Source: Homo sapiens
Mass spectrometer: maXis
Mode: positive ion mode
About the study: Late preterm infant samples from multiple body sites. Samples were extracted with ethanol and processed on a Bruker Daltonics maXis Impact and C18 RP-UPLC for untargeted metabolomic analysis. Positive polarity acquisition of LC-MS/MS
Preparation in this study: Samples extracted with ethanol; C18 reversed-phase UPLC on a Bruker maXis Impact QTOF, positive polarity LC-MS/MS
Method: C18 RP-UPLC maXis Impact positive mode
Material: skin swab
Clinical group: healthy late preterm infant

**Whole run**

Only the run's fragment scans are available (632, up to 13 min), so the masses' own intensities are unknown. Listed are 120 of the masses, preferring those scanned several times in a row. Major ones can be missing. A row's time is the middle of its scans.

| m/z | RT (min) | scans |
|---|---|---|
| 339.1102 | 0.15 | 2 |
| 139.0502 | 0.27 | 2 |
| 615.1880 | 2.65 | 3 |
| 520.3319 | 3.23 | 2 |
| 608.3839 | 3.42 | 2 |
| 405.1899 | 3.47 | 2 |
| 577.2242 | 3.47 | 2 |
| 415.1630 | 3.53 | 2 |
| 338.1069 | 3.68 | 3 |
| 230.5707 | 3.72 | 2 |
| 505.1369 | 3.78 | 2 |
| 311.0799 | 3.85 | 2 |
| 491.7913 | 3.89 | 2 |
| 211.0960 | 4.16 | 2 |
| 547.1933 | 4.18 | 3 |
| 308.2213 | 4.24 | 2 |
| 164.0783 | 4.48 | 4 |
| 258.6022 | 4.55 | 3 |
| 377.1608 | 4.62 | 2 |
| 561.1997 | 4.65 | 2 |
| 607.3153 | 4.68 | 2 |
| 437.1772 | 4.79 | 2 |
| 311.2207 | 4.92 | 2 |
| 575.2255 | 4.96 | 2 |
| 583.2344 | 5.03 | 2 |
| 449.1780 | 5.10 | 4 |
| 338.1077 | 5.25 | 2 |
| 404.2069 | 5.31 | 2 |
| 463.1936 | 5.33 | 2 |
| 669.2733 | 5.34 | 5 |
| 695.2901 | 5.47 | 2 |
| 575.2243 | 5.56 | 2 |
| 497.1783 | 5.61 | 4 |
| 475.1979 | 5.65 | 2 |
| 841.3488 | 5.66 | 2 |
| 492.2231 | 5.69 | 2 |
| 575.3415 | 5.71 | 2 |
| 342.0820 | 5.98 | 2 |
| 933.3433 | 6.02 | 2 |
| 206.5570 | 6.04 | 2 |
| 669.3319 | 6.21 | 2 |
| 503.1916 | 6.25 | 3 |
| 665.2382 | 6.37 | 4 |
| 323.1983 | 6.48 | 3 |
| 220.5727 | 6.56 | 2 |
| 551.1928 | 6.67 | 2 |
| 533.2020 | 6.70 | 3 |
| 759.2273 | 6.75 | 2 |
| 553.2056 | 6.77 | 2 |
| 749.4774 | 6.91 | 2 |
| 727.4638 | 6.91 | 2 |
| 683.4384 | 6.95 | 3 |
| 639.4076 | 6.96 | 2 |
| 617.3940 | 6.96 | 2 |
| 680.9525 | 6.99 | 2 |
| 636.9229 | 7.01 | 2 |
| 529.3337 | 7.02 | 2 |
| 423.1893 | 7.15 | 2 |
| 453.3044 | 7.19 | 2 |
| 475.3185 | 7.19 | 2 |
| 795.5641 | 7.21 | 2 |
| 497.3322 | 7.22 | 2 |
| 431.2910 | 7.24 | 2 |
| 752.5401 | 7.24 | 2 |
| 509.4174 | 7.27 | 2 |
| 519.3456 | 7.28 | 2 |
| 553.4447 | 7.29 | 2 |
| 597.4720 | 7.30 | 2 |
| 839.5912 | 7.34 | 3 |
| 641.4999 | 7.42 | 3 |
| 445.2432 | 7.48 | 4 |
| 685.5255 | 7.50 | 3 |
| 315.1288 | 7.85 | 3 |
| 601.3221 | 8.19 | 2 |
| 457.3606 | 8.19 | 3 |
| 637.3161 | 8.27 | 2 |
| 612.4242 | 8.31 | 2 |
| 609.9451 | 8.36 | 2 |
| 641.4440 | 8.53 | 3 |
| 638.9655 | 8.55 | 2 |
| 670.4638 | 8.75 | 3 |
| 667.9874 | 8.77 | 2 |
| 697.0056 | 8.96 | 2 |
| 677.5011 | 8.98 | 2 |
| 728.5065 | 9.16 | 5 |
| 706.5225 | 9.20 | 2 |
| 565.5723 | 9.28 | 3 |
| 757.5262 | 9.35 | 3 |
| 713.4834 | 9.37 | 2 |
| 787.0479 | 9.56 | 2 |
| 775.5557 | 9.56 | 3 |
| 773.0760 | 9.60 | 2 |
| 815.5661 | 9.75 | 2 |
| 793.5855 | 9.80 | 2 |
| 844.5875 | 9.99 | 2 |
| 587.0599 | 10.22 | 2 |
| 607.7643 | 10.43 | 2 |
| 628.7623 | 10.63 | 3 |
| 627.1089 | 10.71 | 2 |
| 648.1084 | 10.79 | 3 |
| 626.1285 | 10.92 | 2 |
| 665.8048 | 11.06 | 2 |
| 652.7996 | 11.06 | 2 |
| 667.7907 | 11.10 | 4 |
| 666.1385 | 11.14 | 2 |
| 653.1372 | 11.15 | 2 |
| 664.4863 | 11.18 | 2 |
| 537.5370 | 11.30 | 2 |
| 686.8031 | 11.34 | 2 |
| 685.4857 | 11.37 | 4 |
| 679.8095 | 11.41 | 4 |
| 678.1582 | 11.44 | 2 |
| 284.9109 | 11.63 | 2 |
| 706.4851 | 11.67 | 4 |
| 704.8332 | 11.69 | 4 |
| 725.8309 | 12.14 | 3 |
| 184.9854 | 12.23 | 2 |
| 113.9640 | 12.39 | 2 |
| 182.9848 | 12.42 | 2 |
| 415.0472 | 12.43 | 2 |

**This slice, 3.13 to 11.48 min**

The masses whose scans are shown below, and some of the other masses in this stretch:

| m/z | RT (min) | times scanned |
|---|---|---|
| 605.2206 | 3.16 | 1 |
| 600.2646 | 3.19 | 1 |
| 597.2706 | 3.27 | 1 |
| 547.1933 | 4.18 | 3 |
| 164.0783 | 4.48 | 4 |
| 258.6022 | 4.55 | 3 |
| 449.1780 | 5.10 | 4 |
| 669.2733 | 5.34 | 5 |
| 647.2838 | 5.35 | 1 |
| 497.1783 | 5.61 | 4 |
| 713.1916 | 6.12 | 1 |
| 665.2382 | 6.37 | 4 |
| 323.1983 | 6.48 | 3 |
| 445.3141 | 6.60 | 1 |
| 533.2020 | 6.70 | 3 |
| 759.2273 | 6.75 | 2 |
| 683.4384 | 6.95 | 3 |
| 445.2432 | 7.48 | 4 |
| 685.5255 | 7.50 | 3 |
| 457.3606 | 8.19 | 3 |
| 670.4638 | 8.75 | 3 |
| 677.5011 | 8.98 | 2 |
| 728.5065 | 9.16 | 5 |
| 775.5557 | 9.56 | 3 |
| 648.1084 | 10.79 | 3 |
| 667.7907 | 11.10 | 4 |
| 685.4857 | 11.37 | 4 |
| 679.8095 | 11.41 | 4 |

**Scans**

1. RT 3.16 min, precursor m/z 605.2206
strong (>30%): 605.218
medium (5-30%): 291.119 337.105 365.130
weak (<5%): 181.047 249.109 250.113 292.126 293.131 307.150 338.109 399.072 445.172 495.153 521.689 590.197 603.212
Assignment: [M+Na]+ of C28H38O13; probably Lyoniresinol 9'-glucoside, COc1cc(C2c3c(cc(OC)c(O)c3OC)CC(CO)C2COC2OC(CO)C(O)C(O)C2O)cc(OC)c1O or a near isomer.
Peak formulas, by exact mass: 399.072 = C18H16NaO9+; 365.130 = C11H25O13+; 337.105 = C18H18NaO5+; 249.109 = C12H18NaO4+; 181.047 = C7H10NaO4+

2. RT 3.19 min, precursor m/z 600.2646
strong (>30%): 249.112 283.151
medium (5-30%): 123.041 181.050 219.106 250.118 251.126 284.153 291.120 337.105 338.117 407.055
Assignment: Comes out with scan 1, and the two masses fit one molecule, C28H38O13, as [M+Na]+ there and [M+NH4]+ here. Tentatively Lyoniresinol 9'-glucoside, COc1cc(C2c3c(cc(OC)c(O)c3OC)CC(CO)C2COC2OC(CO)C(O)C(O)C2O)cc(OC)c1O or a related isomer (C28H38O13, [M+NH4]+).
Peak formulas, by exact mass: 291.120 = C23H15+; 283.151 = C22H19+; 251.126 = C14H19O4+; 249.112 = C14H17O4+; 181.050 = C9H9O4+

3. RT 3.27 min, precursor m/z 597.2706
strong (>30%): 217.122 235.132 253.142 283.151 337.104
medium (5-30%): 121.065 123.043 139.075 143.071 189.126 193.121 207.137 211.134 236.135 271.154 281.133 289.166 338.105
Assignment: Ion C29H37N6O8+, likely [M+H]+ of C29H36N6O8; structure open. A better scan would help confirm this.
Peak formulas, by exact mass: 211.134 = C12H19O3+; 143.071 = C7H11O3+; 139.075 = C8H11O2+; 121.065 = C8H9O+

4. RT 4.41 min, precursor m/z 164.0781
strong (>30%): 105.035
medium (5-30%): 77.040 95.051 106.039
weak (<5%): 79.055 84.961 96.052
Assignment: The ion is C10H11O2+. What was isolated is the M+1 isotope of that ion.

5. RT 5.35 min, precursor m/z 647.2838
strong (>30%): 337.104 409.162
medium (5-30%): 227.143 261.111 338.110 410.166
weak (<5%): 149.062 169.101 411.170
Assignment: Tentative composition C30H47O15+. This ion alone may not settle the call.

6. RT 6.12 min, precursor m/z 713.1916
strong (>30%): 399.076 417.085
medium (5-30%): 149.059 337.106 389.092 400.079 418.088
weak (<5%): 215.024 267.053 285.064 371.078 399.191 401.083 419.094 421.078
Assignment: Ranked ion formulas (unconfirmed): C31H37O19+, score 0.58. Top candidate: [M+H]+ of C31H36O19. Under C31H37O19+: fragments: 285.064 C12H13O8+, 149.059 C9H9O2+.

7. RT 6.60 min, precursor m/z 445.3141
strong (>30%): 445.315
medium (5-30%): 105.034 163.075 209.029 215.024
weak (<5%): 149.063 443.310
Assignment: Tentative composition C22H46NaO7+. This ion alone may not settle the call.

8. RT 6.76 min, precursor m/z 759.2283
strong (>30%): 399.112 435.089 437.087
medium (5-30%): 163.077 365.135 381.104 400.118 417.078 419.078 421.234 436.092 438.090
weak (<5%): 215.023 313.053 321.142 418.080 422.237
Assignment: Ranked ion formulas (unconfirmed): C32H43N2O17S+, score 0.09.

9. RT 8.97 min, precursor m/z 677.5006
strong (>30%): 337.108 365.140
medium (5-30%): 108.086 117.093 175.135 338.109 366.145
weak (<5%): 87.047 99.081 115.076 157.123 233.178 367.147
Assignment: Tentative composition C37H70N2NaO7+. A better scan would help confirm this.

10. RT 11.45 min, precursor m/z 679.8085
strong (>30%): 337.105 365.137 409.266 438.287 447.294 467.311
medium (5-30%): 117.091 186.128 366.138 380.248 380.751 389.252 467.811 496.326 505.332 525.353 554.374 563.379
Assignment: Not annotated.

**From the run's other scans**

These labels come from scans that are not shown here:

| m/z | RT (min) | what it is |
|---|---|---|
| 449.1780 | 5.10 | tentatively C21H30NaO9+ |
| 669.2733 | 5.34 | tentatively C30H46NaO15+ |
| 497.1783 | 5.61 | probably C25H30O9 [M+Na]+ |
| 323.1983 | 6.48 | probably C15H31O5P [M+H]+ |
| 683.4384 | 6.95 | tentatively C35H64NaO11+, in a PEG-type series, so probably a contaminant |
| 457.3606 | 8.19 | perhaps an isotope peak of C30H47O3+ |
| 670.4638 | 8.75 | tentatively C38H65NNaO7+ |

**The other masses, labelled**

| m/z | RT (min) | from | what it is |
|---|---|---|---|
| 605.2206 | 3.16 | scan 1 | likely Lyoniresinol 9'-glucoside or an isomer, C28H38O13 [M+Na]+ |
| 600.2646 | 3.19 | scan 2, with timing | probably [M+NH4]+ of the molecule that gives 605.2206 (likely Lyoniresinol 9'-glucoside or an isomer) |
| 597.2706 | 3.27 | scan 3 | probably C29H36N6O8 [M+H]+ |
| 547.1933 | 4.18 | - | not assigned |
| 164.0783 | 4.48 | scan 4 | perhaps an isotope peak of C10H11O2+ |
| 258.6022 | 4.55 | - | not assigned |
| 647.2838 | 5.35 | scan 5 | tentatively C30H47O15+ |
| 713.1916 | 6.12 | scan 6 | not assigned |
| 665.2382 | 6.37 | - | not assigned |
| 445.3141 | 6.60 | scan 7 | tentatively C22H46NaO7+ |
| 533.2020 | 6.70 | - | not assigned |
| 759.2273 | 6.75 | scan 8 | not assigned |
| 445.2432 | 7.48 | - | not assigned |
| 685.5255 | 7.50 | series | probably an ethoxylated polymer, in a series with steps of C2H4O |
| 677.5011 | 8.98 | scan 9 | tentatively C37H70N2NaO7+ |
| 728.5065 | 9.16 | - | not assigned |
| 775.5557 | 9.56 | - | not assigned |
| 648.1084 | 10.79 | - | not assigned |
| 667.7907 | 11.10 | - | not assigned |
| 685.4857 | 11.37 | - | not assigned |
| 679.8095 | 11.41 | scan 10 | not assigned |

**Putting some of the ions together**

- At 3.16 min, 2 masses probably come from one molecule, likely Lyoniresinol 9'-glucoside or an isomer (C28H38O13): 605.2206 [M+Na]+ and 600.2646 [M+NH4]+.